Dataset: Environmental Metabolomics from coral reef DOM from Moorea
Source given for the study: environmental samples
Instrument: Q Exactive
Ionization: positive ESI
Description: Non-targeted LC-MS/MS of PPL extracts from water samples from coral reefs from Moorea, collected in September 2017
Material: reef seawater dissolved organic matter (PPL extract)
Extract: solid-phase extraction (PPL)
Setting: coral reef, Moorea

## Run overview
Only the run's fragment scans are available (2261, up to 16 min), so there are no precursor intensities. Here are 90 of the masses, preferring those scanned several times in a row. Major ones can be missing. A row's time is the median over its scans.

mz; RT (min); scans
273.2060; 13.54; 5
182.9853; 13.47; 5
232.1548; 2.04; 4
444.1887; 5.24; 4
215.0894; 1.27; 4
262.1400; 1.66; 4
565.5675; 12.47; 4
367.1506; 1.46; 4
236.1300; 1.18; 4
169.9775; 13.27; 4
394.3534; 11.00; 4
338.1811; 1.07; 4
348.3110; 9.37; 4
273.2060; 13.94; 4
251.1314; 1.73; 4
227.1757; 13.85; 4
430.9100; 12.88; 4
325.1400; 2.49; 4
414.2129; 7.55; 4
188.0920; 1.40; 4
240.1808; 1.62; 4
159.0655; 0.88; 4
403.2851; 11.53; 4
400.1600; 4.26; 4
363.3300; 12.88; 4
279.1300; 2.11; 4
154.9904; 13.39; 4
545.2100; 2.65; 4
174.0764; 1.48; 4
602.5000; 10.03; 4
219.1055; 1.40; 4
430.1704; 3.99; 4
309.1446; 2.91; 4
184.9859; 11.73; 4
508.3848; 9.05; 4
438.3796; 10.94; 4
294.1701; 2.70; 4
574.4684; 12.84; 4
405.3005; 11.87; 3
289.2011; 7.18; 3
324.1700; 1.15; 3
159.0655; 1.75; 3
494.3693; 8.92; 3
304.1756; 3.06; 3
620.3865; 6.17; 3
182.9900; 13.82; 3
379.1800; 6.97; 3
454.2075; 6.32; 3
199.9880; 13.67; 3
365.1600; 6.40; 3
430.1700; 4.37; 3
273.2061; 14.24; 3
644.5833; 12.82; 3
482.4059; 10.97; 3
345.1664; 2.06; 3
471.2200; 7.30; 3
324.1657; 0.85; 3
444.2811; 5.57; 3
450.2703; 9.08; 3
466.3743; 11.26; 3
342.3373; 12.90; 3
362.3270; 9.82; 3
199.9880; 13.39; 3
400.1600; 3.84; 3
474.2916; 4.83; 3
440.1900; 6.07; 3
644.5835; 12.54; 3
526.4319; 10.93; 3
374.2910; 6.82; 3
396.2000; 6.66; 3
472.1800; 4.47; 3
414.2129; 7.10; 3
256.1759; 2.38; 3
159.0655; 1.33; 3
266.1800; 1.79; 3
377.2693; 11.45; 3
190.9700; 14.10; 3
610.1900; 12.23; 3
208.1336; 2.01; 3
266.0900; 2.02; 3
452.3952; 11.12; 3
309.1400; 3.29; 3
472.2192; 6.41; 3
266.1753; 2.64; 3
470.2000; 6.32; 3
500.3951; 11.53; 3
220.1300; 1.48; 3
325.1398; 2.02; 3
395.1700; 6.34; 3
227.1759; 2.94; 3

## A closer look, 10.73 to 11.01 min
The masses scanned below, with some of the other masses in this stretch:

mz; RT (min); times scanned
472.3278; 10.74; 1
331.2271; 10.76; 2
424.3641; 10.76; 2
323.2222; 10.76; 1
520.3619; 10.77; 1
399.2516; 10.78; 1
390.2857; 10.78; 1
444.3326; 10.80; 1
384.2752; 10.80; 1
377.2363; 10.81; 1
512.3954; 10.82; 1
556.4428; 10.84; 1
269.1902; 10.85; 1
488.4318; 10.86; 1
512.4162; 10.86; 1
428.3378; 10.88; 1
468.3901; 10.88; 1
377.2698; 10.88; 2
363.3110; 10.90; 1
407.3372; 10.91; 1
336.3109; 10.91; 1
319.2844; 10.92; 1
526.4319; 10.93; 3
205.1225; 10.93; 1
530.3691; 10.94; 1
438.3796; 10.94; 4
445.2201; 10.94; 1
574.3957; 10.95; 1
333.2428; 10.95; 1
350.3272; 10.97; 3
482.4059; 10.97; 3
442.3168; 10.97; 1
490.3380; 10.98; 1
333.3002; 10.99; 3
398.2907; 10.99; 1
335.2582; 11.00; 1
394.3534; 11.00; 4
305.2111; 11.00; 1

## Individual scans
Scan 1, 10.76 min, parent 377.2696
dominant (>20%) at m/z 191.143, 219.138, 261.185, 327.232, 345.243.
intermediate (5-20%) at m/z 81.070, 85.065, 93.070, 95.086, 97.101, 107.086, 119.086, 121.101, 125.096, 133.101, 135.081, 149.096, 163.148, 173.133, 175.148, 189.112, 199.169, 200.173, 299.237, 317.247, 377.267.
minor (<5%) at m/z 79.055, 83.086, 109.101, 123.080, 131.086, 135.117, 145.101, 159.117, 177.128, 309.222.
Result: Ion C23H37O4+, likely [M+H]+ of C23H36O4; structure open. (p = 0.85).
Peaks:
- 79.055 C6H7+
- 81.070 C6H9+
- 83.086 C6H11+
- 85.065 C5H9O+
- 93.070 C7H9+
- 95.086 C7H11+
- 97.101 C7H13+
- 107.086 C8H11+
- 109.101 C8H13+
- 119.086 C9H11+
- 121.101 C9H13+
- 123.080 C8H11O+
- 125.096 C8H13O+
- 131.086 C10H11+
- 133.101 C10H13+
- 135.081 C9H11O+
- 135.117 C10H15+
- 145.101 C11H13+
- 149.096 C10H13O+
- 159.117 C12H15+
- 163.148 C12H19+
- 173.133 C13H17+
- 175.148 C13H19+
- 177.128 C12H17O+
- 189.112 C9H17O4+
- 191.143 C13H19O+
- 199.169 C12H23O2+
- 219.138 C14H19O2+
- 261.185 C17H25O2+
- 299.237 C21H31O+ (C2H6O3 lost)
- 309.222 C22H29O+
- 317.247 C21H33O2+ (C2H4O2 lost)
- 327.232 C22H31O2+
- 345.243 C22H33O3+ (CH4O lost)
- 377.267 C23H37O4+ precursor

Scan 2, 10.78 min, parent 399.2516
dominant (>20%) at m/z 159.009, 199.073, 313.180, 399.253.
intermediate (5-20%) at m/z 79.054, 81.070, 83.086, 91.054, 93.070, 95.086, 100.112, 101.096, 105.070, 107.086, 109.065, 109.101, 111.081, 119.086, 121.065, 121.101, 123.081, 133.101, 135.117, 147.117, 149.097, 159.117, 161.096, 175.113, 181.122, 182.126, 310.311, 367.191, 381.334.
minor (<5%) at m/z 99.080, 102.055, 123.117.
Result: Ion formula probably C23H36NaO4+. (p = 0.57).
Peaks:
- 79.054 C6H7+
- 81.070 C6H9+
- 83.086 C6H11+
- 91.054 C7H7+
- 93.070 C7H9+
- 95.086 C7H11+
- 99.080 C6H11O+
- 101.096 C6H13O+
- 105.070 C8H9+
- 107.086 C8H11+
- 109.065 C7H9O+
- 109.101 C8H13+
- 111.081 C7H11O+
- 119.086 C9H11+
- 121.065 C8H9O+
- 121.101 C9H13+
- 123.081 C8H11O+
- 123.117 C9H15+
- 133.101 C10H13+
- 135.117 C10H15+
- 147.117 C11H15+
- 149.097 C10H13O+
- 159.117 C12H15+
- 161.096 C11H13O+
- 175.113 C12H15O+
- 181.122 C11H17O2+
- 199.073 C11H12NaO2+
- 399.253 C23H36NaO4+ precursor

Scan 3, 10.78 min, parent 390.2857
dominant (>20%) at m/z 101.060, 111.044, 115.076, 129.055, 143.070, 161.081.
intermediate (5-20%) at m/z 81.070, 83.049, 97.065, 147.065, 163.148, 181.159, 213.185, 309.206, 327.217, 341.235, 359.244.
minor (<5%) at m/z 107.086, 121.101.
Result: Ion formula C20H40NO6+; adduct and structure open. (p = 1.00). Likely class: Fatty Acyls.
Peaks:
- 81.070 C6H9+
- 83.049 C5H7O+
- 97.065 C6H9O+
- 101.060 C5H9O2+
- 107.086 C8H11+
- 111.044 C6H7O2+
- 115.076 C6H11O2+
- 121.101 C9H13+
- 129.055 C6H9O3+
- 143.070 C7H11O3+
- 147.065 C6H11O4+
- 161.081 C7H13O4+
- 163.148 C12H19+
- 181.159 C12H21O+
- 213.185 C13H25O2+
- 309.206 C18H29O4+
- 327.217 C18H31O5+
- 359.244 C19H35O6+ (CH5N lost)

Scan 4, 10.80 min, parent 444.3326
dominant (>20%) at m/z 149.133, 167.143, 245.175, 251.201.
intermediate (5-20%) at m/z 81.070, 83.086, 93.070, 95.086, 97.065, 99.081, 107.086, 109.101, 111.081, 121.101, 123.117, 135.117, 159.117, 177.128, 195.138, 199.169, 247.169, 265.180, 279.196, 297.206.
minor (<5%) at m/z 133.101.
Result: Ion formula C24H46NO6+; adduct and structure open. (p = 0.97).
Peaks:
- 81.070 C6H9+
- 83.086 C6H11+
- 93.070 C7H9+
- 95.086 C7H11+
- 97.065 C6H9O+
- 99.081 C6H11O+
- 107.086 C8H11+
- 109.101 C8H13+
- 111.081 C7H11O+
- 121.101 C9H13+
- 123.117 C9H15+
- 133.101 C10H13+
- 135.117 C10H15+
- 149.133 C11H17+
- 159.117 C12H15+
- 167.143 C11H19O+
- 177.128 C12H17O+
- 195.138 C12H19O2+
- 199.169 C12H23O2+
- 245.175 C13H25O4+
- 251.201 C16H27O2+
- 297.206 C17H29O4+

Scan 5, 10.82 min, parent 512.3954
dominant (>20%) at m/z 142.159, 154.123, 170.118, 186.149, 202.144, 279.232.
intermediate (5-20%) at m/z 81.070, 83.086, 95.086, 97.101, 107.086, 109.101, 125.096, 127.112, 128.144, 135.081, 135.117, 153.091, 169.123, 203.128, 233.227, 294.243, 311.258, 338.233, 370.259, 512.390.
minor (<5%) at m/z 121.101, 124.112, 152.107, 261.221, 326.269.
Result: Ion formula C29H54NO6+; adduct and structure open. (p = 0.97).
Peaks:
- 81.070 C6H9+
- 83.086 C6H11+
- 95.086 C7H11+
- 97.101 C7H13+
- 107.086 C8H11+
- 109.101 C8H13+
- 121.101 C9H13+
- 124.112 C8H14N+
- 125.096 C8H13O+
- 127.112 C8H15O+
- 128.144 C8H18N+
- 135.081 C9H11O+
- 135.117 C10H15+
- 142.159 C9H20N+
- 152.107 C9H14NO+
- 153.091 C9H13O2+
- 154.123 C9H16NO+
- 169.123 C10H17O2+
- 170.118 C9H16NO2+
- 186.149 C10H20NO2+
- 202.144 C10H20NO3+
- 203.128 C10H19O4+
- 233.227 C17H29+
- 261.221 C18H29O+
- 279.232 C18H31O2+
- 294.243 C18H32NO2+
- 311.258 C19H35O3+
- 326.269 C19H36NO3+
- 338.233 C19H32NO4+
- 370.259 C20H36NO5+
- 512.390 C29H54NO6+ precursor

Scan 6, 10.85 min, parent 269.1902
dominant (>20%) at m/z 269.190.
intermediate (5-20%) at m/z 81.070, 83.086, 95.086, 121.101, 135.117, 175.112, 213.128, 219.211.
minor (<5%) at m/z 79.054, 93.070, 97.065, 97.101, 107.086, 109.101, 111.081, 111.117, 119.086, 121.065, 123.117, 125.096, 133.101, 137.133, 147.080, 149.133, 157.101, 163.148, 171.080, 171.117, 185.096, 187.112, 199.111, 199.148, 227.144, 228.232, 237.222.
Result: Ion formula C19H25O+; adduct and structure open. (p = 1.00).
Peaks:
- 79.054 C6H7+
- 81.070 C6H9+
- 83.086 C6H11+
- 93.070 C7H9+
- 95.086 C7H11+
- 97.065 C6H9O+
- 97.101 C7H13+
- 107.086 C8H11+
- 109.101 C8H13+
- 111.081 C7H11O+
- 111.117 C8H15+
- 119.086 C9H11+
- 121.065 C8H9O+
- 121.101 C9H13+
- 123.117 C9H15+
- 125.096 C8H13O+
- 133.101 C10H13+
- 135.117 C10H15+
- 137.133 C10H17+
- 147.080 C10H11O+
- 149.133 C11H17+
- 157.101 C12H13+
- 163.148 C12H19+
- 171.080 C12H11O+ (C7H14 lost)
- 171.117 C13H15+ (C6H10O lost)
- 175.112 C12H15O+ (C7H10 lost)
- 185.096 C13H13O+ (C6H12 lost)
- 187.112 C13H15O+ (C6H10 lost)
- 199.111 C14H15O+ (C5H10 lost)
- 199.148 C15H19+ (C4H6O lost)
- 213.128 C15H17O+ (C4H8 lost)
- 227.144 C16H19O+ (C3H6 lost)
- 269.190 C19H25O+ precursor

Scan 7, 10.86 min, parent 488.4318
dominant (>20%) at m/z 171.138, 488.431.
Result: Ion formula probably C28H58NO5+. (p = 0.75).
Peaks:
- 171.138 C10H19O2+
- 488.431 C28H58NO5+ precursor

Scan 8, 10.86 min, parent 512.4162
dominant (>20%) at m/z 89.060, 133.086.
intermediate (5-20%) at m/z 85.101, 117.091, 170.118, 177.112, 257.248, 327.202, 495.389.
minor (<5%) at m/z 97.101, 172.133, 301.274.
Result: Ion formula C26H58NO8+; adduct and structure open. (p = 0.99).
Peaks:
- 85.101 C6H13+
- 89.060 C4H9O2+
- 97.101 C7H13+
- 117.091 C6H13O2+
- 133.086 C6H13O3+
- 170.118 C9H16NO2+
- 172.133 C9H18NO2+
- 177.112 C8H17O4+
- 257.248 C16H33O2+
- 327.202 C14H31O8+
- 495.389 C26H55O8+ (NH3 lost)

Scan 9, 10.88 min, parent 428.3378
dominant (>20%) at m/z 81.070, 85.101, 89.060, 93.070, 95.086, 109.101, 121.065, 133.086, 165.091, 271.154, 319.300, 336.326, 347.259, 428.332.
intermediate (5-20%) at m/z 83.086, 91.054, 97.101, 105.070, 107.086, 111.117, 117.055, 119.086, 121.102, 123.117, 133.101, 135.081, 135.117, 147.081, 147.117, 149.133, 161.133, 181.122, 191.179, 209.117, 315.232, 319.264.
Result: Ion formula C24H46NO5+; adduct and structure open. (p = 1.00).
Peaks:
- 81.070 C6H9+
- 83.086 C6H11+
- 85.101 C6H13+
- 91.054 C7H7+
- 93.070 C7H9+
- 95.086 C7H11+
- 97.101 C7H13+
- 105.070 C8H9+
- 107.086 C8H11+
- 109.101 C8H13+
- 111.117 C8H15+
- 117.055 C5H9O3+
- 119.086 C9H11+
- 121.065 C8H9O+
- 121.102 C9H13+
- 123.117 C9H15+
- 133.101 C10H13+
- 135.081 C9H11O+
- 135.117 C10H15+
- 147.081 C10H11O+
- 147.117 C11H15+
- 149.133 C11H17+
- 161.133 C12H17+
- 165.091 C10H13O2+
- 181.122 C11H17O2+
- 191.179 C14H23+
- 209.117 C12H17O3+
- 271.154 C14H23O5+
- 315.232 C21H31O2+
- 319.264 C21H35O2+
- 319.300 C22H39O+
- 336.326 C22H42NO+ (C2H4O4 lost)
- 347.259 C22H35O3+

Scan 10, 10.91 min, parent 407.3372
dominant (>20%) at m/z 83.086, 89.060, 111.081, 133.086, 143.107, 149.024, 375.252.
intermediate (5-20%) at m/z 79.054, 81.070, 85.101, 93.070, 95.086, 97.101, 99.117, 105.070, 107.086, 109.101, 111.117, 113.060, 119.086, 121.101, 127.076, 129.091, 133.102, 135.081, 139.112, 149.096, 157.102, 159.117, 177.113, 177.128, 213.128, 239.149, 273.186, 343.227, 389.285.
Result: [M+H]+ of C22H46O6; a weak lead is Laureth-5, CCCCCCCCCCCCOCCOCCOCCOCCOCCO or something close to it. (p = 0.50). Likely class: Organooxygen compounds.
Peaks:
- 79.054 C6H7+
- 81.070 C6H9+
- 83.086 C6H11+
- 85.101 C6H13+
- 93.070 C7H9+
- 95.086 C7H11+
- 97.101 C7H13+
- 99.117 C7H15+
- 105.070 C8H9+
- 107.086 C8H11+
- 109.101 C8H13+
- 111.081 C7H11O+
- 111.117 C8H15+
- 113.060 C6H9O2+
- 119.086 C9H11+
- 121.101 C9H13+
- 127.076 C7H11O2+
- 129.091 C7H13O2+
- 133.102 C10H13+
- 135.081 C9H11O+
- 139.112 C9H15O+
- 143.107 C8H15O2+
- 149.096 C10H13O+
- 157.102 C12H13+
- 159.117 C12H15+
- 177.128 C12H17O+
- 239.149 C10H23O6+

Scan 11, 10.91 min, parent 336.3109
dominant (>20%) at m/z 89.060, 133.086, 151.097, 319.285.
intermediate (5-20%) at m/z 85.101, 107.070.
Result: [M+NH4]+ of C18H38O4; probably Triethylene Glycol Monododecyl Ether, CCCCCCCCCCCCOCCOCCOCCO or a near isomer. (p = 0.72). Likely class: Organooxygen compounds.
Peaks:
- 85.101 C6H13+
- 107.070 C4H11O3+
- 151.097 C6H15O4+
- 319.285 C18H39O4+ (NH3 lost)

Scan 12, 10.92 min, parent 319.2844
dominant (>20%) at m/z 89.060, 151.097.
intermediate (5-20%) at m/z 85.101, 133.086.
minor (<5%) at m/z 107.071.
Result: Appears at about the same time as scan 11, and the two masses fit one molecule, C18H38O4, as [M+NH4]+ there and [M+H]+ here. C18H38O4, seen as [M+H]+. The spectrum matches Triethylene Glycol Monododecyl Ether, CCCCCCCCCCCCOCCOCCOCCO (MSI level 2). Chain isomers are possible.
Peaks:
- 85.101 C6H13+
- 107.071 C4H11O3+
- 151.097 C6H15O4+

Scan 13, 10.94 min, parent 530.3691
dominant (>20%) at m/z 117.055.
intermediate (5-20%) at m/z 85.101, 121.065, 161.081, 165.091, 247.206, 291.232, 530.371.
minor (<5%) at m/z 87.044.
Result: [M+NH4]+ of C28H48O8; a weak lead is CCCCCCCCCc1ccc(OCCOCCOCCOCCOCCOCC(=O)OC)cc1 or something close to it. (p = 0.52).
Candidates for C28H48O8 [M+NH4]+, with the chance of each:
- 27% CCCCCCCCCc1ccc(OCCOCCOCCOCCOCCOCC(=O)OC)cc1
- 9% CCCCCCC(C)(C)c1ccc(OCCOCCOCCOCCOCCOCC(=O)OC)cc1 (in silico)
- 64% none of these
Peaks:
- 85.101 C6H13+
- 87.044 C4H7O2+
- 117.055 C5H9O3+
- 121.065 C8H9O+
- 161.081 C7H13O4+
- 165.091 C10H13O2+
- 247.206 C17H27O+
- 291.232 C19H31O2+
- 530.371 C28H52NO8+ precursor

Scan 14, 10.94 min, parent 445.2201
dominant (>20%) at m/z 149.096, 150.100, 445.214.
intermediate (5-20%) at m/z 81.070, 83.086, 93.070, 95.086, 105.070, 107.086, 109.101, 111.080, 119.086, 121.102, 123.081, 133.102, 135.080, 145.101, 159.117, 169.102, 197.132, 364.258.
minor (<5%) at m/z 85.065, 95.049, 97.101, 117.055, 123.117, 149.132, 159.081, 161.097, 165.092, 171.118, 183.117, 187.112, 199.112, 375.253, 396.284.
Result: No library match. No formula scored well. Low-mass fragments fit 171.118 C13H15+, 169.102 C13H13+, 165.092 C10H13O2+, 159.117 C12H15+, 149.132 C11H17+, 149.096 C10H13O+, 145.101 C11H13+, 133.102 C10H13+, 123.117 C9H15+, 123.081 C8H11O+, 121.102 C9H13+, 119.086 C9H11+, 117.055 C5H9O3+, 111.080 C7H11O+, 109.101 C8H13+, 107.086 C8H11+, 105.070 C8H9+, 97.101 C7H13+, 95.086 C7H11+, 95.049 C6H7O+, 93.070 C7H9+, 85.065 C5H9O+, 83.086 C6H11+, 81.070 C6H9+.

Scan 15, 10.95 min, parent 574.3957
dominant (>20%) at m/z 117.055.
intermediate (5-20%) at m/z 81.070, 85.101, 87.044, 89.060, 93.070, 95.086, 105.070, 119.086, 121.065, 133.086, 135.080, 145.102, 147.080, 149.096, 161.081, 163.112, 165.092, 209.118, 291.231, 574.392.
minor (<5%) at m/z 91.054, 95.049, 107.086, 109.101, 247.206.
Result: [M+NH4]+ of C30H52O9; a weak lead is CCCCCCCCCc1ccc(OCCOCCOCCOCCOCCOCCOCC(=O)OC)cc1 or something close to it. (p = 0.52). Likely class: Phenol ethers.
Candidates for C30H52O9 [M+NH4]+, with the chance of each:
- 41% CCCCCCCCCc1ccc(OCCOCCOCCOCCOCCOCCOCC(=O)OC)cc1
- 19% CCCCCCCCCc1ccc(OCCOCCOCCOCCOCCOCCOCCC(=O)O)cc1
- 40% none of these
Peaks:
- 81.070 C6H9+
- 85.101 C6H13+
- 87.044 C4H7O2+
- 89.060 C4H9O2+
- 91.054 C7H7+
- 93.070 C7H9+
- 95.049 C6H7O+
- 95.086 C7H11+
- 105.070 C8H9+
- 107.086 C8H11+
- 109.101 C8H13+
- 117.055 C5H9O3+
- 119.086 C9H11+
- 121.065 C8H9O+
- 133.086 C6H13O3+
- 135.080 C9H11O+
- 145.102 C11H13+
- 147.080 C10H11O+
- 149.096 C10H13O+
- 161.081 C7H13O4+
- 163.112 C11H15O+
- 165.092 C10H13O2+
- 209.118 C12H17O3+
- 247.206 C17H27O+
- 291.231 C19H31O2+
- 574.392 C30H56NO9+ precursor

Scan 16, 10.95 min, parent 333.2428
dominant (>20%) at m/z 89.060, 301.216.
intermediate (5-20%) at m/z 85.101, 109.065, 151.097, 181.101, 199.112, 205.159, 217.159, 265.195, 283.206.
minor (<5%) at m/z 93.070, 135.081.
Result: Ion C21H33O3+, likely [M+H]+ of C21H32O3; structure open. (p = 0.89).
Candidates, with the chance of each:
- 5% CCCCCCC=CC1=C(CC=CCCCC(=O)OC)C(=O)CC1 as [M+H]+ (in silico)
- 4% CCCCCC=CC=C1C(=O)C=CC1CCCCCCC(=O)OC as [M+H]+
- 3% Prostaglandin A1 methyl ester, CCCCCC(O)C=CC1C=CC(=O)C1CCCCCCC(=O)OC as [M+H-H2O]+
- 88% none of these
Peaks:
- 85.101 C6H13+
- 93.070 C7H9+
- 109.065 C7H9O+
- 135.081 C9H11O+
- 181.101 C14H13+
- 205.159 C14H21O+
- 217.159 C15H21O+
- 265.195 C20H25+
- 283.206 C20H27O+
- 301.216 C20H29O2+ (CH4O lost)

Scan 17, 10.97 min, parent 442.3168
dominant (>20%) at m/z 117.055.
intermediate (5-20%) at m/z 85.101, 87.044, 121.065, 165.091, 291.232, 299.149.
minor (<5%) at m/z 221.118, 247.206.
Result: Ion C24H44NO6+, likely [M+NH4]+ of C24H40O6; structure open. (p = 0.98).
Candidates for C24H40O6 [M+NH4]+, with the chance of each:
- 43% CCCCCCCCCc1ccc(OCCOCCOCCOCC(=O)OC)cc1
- 4% CCCCCCC(C)(C)c1ccc(OCCOCCOCCOCC(=O)OC)cc1 (in silico)
- 53% none of these
Peaks:
- 85.101 C6H13+
- 87.044 C4H7O2+
- 117.055 C5H9O3+
- 121.065 C8H9O+
- 165.091 C10H13O2+
- 221.118 C13H17O3+
- 247.206 C17H27O+
- 291.232 C19H31O2+
- 299.149 C15H23O6+

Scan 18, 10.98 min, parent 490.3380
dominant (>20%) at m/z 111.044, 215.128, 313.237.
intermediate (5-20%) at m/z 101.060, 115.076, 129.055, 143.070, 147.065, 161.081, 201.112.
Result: Ion C25H48NO8+, likely [M+NH4]+ of C25H44O8; structure open. (p = 0.99).
Peaks:
- 101.060 C5H9O2+
- 111.044 C6H7O2+
- 115.076 C6H11O2+
- 129.055 C6H9O3+
- 143.070 C7H11O3+
- 147.065 C6H11O4+
- 161.081 C7H13O4+
- 201.112 C10H17O4+
- 215.128 C11H19O4+
- 313.237 C18H33O4+

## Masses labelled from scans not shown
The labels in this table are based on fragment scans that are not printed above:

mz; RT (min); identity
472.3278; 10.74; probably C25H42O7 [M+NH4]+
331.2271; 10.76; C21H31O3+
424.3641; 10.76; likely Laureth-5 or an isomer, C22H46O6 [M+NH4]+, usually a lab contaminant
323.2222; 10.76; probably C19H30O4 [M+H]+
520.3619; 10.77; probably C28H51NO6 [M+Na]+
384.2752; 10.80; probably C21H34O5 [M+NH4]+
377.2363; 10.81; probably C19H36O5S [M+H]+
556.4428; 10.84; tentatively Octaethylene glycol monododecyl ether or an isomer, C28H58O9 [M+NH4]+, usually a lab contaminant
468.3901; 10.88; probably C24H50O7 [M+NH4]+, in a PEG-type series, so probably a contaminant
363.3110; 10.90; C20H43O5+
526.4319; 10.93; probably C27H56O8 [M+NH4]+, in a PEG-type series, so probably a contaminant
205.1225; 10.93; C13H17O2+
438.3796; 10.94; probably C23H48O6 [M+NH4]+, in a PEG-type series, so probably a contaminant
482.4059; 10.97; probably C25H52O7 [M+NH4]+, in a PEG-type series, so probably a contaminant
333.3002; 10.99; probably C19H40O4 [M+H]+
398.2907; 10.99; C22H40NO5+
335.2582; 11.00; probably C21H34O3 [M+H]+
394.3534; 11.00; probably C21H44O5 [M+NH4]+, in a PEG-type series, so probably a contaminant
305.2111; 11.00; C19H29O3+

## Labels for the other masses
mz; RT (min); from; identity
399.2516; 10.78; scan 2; tentatively C23H36NaO4+
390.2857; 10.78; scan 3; C20H40NO6+
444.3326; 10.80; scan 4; C24H46NO6+
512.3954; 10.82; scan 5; C29H54NO6+
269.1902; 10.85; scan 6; C19H25O+
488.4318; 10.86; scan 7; tentatively C28H58NO5+
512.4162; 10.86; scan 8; C26H58NO8+, in a PEG-type series, so probably a contaminant
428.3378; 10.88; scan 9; C24H46NO5+
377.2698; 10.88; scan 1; probably C23H36O4 [M+H]+
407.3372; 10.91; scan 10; tentatively Laureth-5 or an isomer, C22H46O6 [M+H]+, usually a lab contaminant
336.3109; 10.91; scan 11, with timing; probably [M+NH4]+ of the molecule that gives 319.2844 (putatively Triethylene Glycol Monododecyl Ether or an isomer), usually a lab contaminant
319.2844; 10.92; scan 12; putatively Triethylene Glycol Monododecyl Ether or an isomer, C18H38O4 [M+H]+, usually a lab contaminant
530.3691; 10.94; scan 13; tentatively CCCCCCCCCc1ccc(OCCOCCOCCOCCOCCOCC(=O)OC)cc1 or an isomer, C28H48O8 [M+NH4]+, usually a lab contaminant
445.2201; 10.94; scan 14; no label
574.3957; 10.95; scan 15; tentatively CCCCCCCCCc1ccc(OCCOCCOCCOCCOCCOCCOCC(=O)OC)cc1 or an isomer, C30H52O9 [M+NH4]+, usually a lab contaminant
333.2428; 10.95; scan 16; probably C21H32O3 [M+H]+
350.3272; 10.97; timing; probably [M+NH4]+ of the molecule that gives 333.3002 (C19H40O4)
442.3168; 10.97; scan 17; probably C24H40O6 [M+NH4]+
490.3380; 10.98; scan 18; probably C25H44O8 [M+NH4]+

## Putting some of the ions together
- At 10.92 min, 2 masses probably come from one molecule, putatively Triethylene Glycol Monododecyl Ether or an isomer (C18H38O4), usually a lab contaminant: 319.2844 [M+H]+ and 336.3109 [M+NH4]+.
- At 10.99 min, 2 masses probably come from one molecule, C19H40O4: 333.3002 [M+H]+ and 350.3272 [M+NH4]+.